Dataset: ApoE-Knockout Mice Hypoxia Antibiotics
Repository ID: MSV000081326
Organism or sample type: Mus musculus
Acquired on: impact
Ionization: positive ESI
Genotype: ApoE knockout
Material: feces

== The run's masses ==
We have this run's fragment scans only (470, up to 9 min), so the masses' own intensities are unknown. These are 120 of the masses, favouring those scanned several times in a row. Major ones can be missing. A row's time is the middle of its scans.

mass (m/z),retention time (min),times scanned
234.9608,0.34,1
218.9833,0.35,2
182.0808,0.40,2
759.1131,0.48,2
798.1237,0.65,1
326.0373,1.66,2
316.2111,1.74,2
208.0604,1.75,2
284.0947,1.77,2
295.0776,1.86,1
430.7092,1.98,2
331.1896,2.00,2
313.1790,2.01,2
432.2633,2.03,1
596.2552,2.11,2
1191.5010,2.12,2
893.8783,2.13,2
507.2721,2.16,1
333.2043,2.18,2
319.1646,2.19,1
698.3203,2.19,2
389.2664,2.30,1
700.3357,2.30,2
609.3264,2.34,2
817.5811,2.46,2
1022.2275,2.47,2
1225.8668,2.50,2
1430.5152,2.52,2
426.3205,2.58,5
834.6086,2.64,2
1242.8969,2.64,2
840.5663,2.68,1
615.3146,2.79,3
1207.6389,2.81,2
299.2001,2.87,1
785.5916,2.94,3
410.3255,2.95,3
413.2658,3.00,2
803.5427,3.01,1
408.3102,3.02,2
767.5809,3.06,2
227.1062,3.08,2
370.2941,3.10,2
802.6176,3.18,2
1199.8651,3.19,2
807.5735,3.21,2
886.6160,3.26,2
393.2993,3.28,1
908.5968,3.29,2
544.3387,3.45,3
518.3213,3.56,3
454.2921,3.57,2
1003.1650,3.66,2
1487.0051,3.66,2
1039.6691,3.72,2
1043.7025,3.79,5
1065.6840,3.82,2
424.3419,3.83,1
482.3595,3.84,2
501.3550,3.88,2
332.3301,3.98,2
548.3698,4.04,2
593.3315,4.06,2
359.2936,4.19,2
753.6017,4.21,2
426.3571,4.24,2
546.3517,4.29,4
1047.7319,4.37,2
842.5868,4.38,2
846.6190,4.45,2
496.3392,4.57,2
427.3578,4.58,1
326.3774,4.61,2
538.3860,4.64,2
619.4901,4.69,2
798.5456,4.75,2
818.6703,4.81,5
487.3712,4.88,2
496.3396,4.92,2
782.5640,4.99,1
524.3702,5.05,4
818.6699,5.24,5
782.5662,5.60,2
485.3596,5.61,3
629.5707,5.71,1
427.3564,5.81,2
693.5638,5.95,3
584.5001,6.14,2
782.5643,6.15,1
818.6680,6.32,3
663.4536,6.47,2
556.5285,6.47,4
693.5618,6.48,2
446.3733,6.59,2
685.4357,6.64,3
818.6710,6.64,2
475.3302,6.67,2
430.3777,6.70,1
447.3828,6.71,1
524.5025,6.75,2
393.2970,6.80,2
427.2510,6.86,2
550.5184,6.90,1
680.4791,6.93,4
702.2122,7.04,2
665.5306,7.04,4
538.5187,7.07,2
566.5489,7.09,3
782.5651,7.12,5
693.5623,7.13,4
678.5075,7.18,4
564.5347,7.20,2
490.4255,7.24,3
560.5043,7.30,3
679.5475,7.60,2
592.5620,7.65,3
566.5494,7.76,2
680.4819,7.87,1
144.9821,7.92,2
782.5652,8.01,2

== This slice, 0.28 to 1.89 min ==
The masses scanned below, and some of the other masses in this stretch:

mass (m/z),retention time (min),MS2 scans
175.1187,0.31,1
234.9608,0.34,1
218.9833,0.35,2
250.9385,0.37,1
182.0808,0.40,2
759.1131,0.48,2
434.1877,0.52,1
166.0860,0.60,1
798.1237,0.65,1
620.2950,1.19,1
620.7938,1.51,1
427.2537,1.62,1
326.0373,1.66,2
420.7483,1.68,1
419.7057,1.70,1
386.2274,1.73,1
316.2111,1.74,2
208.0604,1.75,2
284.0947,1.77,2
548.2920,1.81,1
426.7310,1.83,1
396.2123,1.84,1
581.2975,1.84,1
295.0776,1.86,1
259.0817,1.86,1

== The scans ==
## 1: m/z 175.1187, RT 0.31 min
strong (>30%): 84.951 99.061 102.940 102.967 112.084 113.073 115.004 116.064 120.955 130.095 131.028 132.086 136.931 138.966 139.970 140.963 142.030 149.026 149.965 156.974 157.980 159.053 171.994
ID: Ion formula probably C6H15N4O2+. This spectrum alone may not be enough to confirm it. Some main peaks are unassigned, so the spectrum may be mixed.

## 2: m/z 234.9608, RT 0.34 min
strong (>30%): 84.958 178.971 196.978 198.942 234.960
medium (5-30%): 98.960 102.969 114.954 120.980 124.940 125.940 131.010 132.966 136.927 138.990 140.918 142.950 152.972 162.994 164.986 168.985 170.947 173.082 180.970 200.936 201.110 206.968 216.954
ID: Likely inorganic or metal-containing ion.

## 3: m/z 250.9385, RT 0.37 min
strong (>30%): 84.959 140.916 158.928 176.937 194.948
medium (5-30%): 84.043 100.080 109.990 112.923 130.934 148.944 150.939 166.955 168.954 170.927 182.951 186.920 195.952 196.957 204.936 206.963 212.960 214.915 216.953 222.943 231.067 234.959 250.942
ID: Likely inorganic or metal-containing ion.

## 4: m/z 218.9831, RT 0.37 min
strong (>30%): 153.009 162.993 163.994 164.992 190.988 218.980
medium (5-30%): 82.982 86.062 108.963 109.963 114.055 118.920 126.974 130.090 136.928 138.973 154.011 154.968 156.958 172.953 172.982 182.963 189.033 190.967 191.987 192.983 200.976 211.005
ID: Likely inorganic or metal-containing ion. This scan alone may not settle the call.

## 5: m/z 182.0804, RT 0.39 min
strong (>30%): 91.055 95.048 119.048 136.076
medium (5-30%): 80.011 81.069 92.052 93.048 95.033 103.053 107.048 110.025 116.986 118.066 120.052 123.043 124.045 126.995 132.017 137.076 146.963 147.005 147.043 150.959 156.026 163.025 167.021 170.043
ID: [M+H]+ of C9H11NO3, probably Tyrosine, NC(Cc1ccc(O)cc1)C(=O)O. Likely class: Carboxylic acids and derivatives. This scan alone may not settle the call.
Peaks:
- 81.069 C6H9+
- 91.055 C7H7+ benzyl/tropylium
- 95.048 C6H7O+ (piece *c1ccc(O)cc1)
- 103.053 C8H7+ loss of CH5NO3
- 107.048 C7H7O+ hydroxybenzyl
- 118.066 C8H8N+ loss of CH2O2 + H2O
- 123.043 C7H7O2+ loss of C2H5NO
- 136.076 C8H10NO+ tyrosine immonium
- 147.043 C9H7O2+ loss of H2O + NH3
Chance of each structure for C9H11NO3 [M+H]+:
- 0.84 Tyrosine, NC(Cc1ccc(O)cc1)C(=O)O
- 0.16 other

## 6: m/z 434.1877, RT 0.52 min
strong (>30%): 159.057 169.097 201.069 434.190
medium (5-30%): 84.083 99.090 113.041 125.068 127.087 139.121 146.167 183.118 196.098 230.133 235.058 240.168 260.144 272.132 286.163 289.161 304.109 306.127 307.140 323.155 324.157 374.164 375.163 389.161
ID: Likely formula C17H31N5O4S2 ([M+H]+, ion C17H32N5O4S2+). This scan alone may not settle the call.
Peaks:
- 99.090 C5H11N2+
- 113.041 C6H9S+
- 169.097 C8H13N2O2+
- 235.058 C10H9N3O4+•
- 272.132 C13H22NO3S+
- 286.163 C15H28NS2+
- 289.161 C16H23N3S+•
- 306.127 C15H20N3O2S+
- 323.155 C12H27N4O2S2+
- 375.163 C16H29N3O3S2+•
- 434.190 C17H32N5O4S2+ (precursor)

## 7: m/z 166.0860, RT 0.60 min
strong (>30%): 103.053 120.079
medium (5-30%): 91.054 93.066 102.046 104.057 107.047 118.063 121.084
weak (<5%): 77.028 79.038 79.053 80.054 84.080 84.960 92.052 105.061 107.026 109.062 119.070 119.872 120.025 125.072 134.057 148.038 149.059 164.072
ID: [M+H]+ of C9H11NO2, probably Phenylalanine, NC(Cc1ccccc1)C(=O)O. Likely class: Carboxylic acids and derivatives. This scan alone may not settle the call.
Peaks:
- 91.054 C7H7+ benzyl/tropylium
- 103.053 C8H7+ loss of CH5NO2
- 120.079 C8H10N+ phenylalanine immonium
Chance of each structure for C9H11NO2 [M+H]+:
- 0.90 Phenylalanine, NC(Cc1ccccc1)C(=O)O
- 0.10 other

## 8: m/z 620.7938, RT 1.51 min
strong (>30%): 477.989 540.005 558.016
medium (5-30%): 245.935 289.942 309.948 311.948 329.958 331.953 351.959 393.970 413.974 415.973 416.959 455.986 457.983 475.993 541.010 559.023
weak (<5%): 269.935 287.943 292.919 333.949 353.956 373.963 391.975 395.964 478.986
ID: Likely inorganic or metal-containing ion.

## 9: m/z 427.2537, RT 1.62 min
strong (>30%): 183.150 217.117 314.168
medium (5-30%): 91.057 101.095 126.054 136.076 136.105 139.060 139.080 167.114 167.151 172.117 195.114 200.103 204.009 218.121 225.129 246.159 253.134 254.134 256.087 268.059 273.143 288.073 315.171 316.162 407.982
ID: Ion formula probably C20H35N4O6+.

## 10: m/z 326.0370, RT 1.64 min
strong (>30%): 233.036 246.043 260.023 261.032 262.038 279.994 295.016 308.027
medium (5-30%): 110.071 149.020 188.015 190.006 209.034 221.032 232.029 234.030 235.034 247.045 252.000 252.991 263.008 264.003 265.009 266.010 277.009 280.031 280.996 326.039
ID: [M+H]+ of C11H11N5O3S2, probably Urothion, CSc1c(C(O)CO)sc2nc3nc(N)[nH]c(=O)c3nc12. Likely class: Pteridines and derivatives.
Peaks:
- 110.071 C5H8N3+
- 232.029 C9H6N5OS+ loss of C2H6O2S
- 246.043 C10H8N5OS+ loss of CH4O2S
- 252.000 C8H6N5OS2+ loss of C3H6O2
- 260.023 C10H6N5O2S+
- 262.038 C10H8N5O2S+ loss of CH4OS
- 279.994 C9H6N5O2S2+ loss of C2H6O
- 280.031 C10H10N5OS2+ loss of CH2O2
- 295.016 C10H9N5O2S2+•
- 308.027 C11H10N5O2S2+ loss of H2O
- 326.039 C11H12N5O3S2+ (precursor)
Chance of each structure for C11H11N5O3S2 [M+H]+:
- 0.74 Urothion, CSc1c(C(O)CO)sc2nc3nc(N)[nH]c(=O)c3nc12
- 0.26 other

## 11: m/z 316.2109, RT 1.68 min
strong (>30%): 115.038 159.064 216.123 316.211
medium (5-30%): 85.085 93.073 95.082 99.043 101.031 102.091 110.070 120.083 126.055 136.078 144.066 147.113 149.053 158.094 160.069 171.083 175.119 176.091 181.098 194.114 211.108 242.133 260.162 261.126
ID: Ion formula probably C16H30NO5+.
Peaks:
- 99.043 C5H7O2+
- 102.091 C5H12NO+
- 115.038 C5H7O3+
- 126.055 C6H8NO2+
- 144.066 C6H10NO3+
- 159.064 C7H11O4+
- 176.091 C7H14NO4+
- 216.123 C10H18NO4+
- 316.211 C16H30NO5+ (precursor)
Chance of each structure:
- 0.10 COC(=O)CCC(=O)OCCN1C(C)(C)CC(O)CC1(C)C as [M+H]+
- 0.05 Artemether, COC1OC2OC3(C)CCC4C(C)CCC(C1C)C24OO3 as [M+NH4]+
- 0.03 COC(=O)CCC(=O)OCCN1C(C)(C)CCC(O)C1(C)C as [M+H]+
- 0.82 other

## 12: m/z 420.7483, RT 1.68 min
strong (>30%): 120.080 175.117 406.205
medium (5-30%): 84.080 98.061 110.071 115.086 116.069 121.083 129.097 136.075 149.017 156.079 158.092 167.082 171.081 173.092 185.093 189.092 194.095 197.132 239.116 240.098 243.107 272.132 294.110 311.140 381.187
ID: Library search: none. Formula: undetermined. Fragments with one fitting formula: 156.079 C11H10N+, 136.075 C8H10NO+, 120.080 C8H10N+, 116.069 C5H10NO2+, 115.086 C5H11N2O+, 84.080 C5H10N+. Often a marker: 136.075 (tyrosine immonium), 120.080 (phenylalanine immonium), 84.080 (lysine or pipecolate immonium); isomers are possible.

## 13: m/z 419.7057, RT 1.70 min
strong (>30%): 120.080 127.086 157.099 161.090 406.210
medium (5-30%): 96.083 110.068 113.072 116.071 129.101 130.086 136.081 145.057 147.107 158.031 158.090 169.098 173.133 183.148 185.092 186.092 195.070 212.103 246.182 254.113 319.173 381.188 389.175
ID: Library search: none. Formula: undetermined. Fragments with one fitting formula: 130.086 C6H12NO2+, 127.086 C6H11N2O+, 120.080 C8H10N+, 116.071 C5H10NO2+. Often a marker: 120.080 (phenylalanine immonium); isomers are possible.

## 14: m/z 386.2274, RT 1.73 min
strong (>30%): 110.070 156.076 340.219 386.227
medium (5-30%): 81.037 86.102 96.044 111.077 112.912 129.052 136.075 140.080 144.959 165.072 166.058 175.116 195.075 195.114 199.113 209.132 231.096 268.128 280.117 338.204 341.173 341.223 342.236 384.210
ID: Ion formula probably C18H32N3O6+.
Peaks:
- 96.044 C5H6NO+
- 110.070 C5H8N3+
- 136.075 C8H10NO+
- 156.076 C6H10N3O2+
- 195.075 C9H11N2O3+
- 209.132 C16H17+
- 231.096 C9H15N2O5+
- 268.128 C12H18N3O4+
- 342.236 C17H32N3O4+ loss of CO2
- 386.227 C18H32N3O6+ (precursor)

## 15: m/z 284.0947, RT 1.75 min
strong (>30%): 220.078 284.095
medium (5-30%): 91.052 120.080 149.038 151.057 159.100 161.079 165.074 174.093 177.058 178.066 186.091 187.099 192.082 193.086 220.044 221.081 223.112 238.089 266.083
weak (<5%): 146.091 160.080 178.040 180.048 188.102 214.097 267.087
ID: Likely formula C13H17NO4S ([M+H]+, ion C13H18NO4S+).
Peaks:
- 120.080 C8H10N+
- 151.057 C9H11S+
- 159.100 C8H15O3+
- 165.074 C10H13S+
- 177.058 C7H13O3S+
- 180.048 C9H10NOS+
- 186.091 C12H12NO+
- 187.099 C12H13NO+•
- 192.082 C11H14NS+ loss of C2H4O4
- 220.078 C12H14NOS+ loss of CH2O2 + H2O
- 238.089 C12H16NO2S+ loss of CH2O2
- 266.083 C13H16NO3S+ loss of H2O
- 284.095 C13H18NO4S+ (precursor)

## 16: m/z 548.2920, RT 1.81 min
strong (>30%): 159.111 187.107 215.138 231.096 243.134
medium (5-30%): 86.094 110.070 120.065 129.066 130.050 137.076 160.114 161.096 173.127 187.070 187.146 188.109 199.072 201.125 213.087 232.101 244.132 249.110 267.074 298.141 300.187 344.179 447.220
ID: Likely formula C23H41N5O10 ([M+H]+, ion C23H42N5O10+).
Peaks:
- 110.070 C5H8N3+
- 120.065 C4H10NO3+
- 129.066 C5H9N2O2+
- 130.050 C5H8NO3+
- 159.111 C7H15N2O2+
- 161.096 C11H13O+
- 187.070 C7H11N2O4+
- 187.107 C8H15N2O3+
- 215.138 C10H19N2O3+
- 231.096 C9H15N2O5+
- 243.134 C11H19N2O4+
- 244.132 C15H18NO2+
- 249.110 C12H15N3O3+•
- 300.187 C9H26N5O6+
- 344.179 C15H26N3O6+
Chance of each structure for C23H41N5O10 [M+H]+:
- 0.14 CC(C)CC(NC(=O)C(NC(=O)C(N)CO)C(C)C)C(=O)NC(CCC(=O)O)C(=O)NC(C(=O)O)C(C)O (in silico)
- 0.86 other

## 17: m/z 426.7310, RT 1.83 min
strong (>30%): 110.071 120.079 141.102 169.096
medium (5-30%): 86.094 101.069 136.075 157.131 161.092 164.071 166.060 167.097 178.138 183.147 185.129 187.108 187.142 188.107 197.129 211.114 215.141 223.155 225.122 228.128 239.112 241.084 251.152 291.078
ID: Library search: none. Formula: undetermined. Fragments with one fitting formula: 141.102 C7H13N2O+, 136.075 C8H10NO+, 110.071 C5H8N3+. Often a marker: 136.075 (tyrosine immonium), 110.071 (histidine immonium); isomers are possible.

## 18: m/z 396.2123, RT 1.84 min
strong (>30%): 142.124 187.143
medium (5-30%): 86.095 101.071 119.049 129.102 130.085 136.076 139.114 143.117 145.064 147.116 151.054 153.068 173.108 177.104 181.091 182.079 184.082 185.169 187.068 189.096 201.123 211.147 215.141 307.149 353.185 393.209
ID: The ion is C19H30N3O6+.
Peaks:
- 101.071 C4H9N2O+
- 119.049 C8H7O+
- 129.102 C6H13N2O+
- 136.076 C8H10NO+
- 143.117 C7H15N2O+
- 145.064 C10H9O+
- 147.116 C11H15+
- 151.054 C12H7+
- 184.082 C5H14NO6+
- 187.143 C9H19N2O2+
- 201.123 C9H17N2O3+
- 211.147 C16H19+
- 215.141 C13H17N3+•
Chance of each structure for C19H29N3O6 [M+H]+:
- 0.10 Thr-Ile-Tyr, CCC(C)C(NC(=O)C(N)C(C)O)C(=O)NC(Cc1ccc(O)cc1)C(=O)O
- 0.05 Leu-Thr-Tyr, CC(C)CC(N)C(=O)NC(C(=O)NC(Cc1ccc(O)cc1)C(=O)O)C(C)O
- 0.05 Thr-Leu-Tyr, CC(C)CC(NC(=O)C(N)C(C)O)C(=O)NC(Cc1ccc(O)cc1)C(=O)O
- 0.80 other

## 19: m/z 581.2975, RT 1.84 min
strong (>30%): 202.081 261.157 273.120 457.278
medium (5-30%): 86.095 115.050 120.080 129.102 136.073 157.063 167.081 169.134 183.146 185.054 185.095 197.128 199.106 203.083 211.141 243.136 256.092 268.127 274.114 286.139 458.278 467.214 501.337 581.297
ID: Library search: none. Formula: undetermined. Fragments with one fitting formula: 167.081 C8H11N2O2+, 129.102 C6H13N2O+, 120.080 C8H10N+.

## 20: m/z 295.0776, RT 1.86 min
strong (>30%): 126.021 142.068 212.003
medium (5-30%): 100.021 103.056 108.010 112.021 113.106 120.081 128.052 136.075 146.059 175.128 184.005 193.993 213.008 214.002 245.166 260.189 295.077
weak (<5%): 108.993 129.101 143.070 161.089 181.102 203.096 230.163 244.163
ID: Likely formula C10H18N2O4S2 ([M+H]+, ion C10H19N2O4S2+). This scan alone may not settle the call.
Peaks:
- 100.021 C4H6NS+
- 112.021 C5H6NS+
- 113.106 C6H13N2+
- 120.081 C8H10N+
- 126.021 C2H8NO3S+
- 128.052 C6H10NS+
- 129.101 C6H13N2O+
- 136.075 C8H10NO+
- 142.068 C7H12NS+
- 146.059 C9H8NO+
- 184.005 C7H6NO3S+
- 193.993 C5H8NO3S2+
- 212.003 C5H10NO4S2+ loss of C5H9N
- 295.077 C10H19N2O4S2+ (precursor)
Chance of each structure for C10H18N2O4S2 [M+H]+:
- 0.34 CCC(C)C1=NC(C(=O)NCCS(=O)(=O)O)CS1
- 0.66 other

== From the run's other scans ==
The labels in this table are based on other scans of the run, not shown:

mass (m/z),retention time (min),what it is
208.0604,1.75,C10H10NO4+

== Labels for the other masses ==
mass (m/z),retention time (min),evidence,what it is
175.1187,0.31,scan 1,tentatively C6H15N4O2+ (the spectrum may be mixed)
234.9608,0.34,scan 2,probably an inorganic or metal-containing ion
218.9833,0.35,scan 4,probably an inorganic or metal-containing ion
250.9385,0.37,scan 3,probably an inorganic or metal-containing ion
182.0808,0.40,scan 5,"likely Tyrosine, C9H11NO3 [M+H]+"
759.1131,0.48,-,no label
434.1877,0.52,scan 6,probably C17H31N5O4S2 [M+H]+
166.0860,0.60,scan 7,"likely Phenylalanine, C9H11NO2 [M+H]+"
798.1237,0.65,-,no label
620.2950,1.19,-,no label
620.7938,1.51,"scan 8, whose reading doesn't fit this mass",no label
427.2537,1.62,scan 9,tentatively C20H35N4O6+
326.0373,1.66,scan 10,"likely Urothion, C11H11N5O3S2 [M+H]+"
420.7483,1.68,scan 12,no label
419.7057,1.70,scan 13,no label
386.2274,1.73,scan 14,tentatively C18H32N3O6+
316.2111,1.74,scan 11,tentatively C16H30NO5+
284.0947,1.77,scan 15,probably C13H17NO4S [M+H]+
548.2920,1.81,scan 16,probably C23H41N5O10 [M+H]+
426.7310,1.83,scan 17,no label
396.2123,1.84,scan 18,C19H30N3O6+
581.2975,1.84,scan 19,no label
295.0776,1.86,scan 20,probably C10H18N2O4S2 [M+H]+
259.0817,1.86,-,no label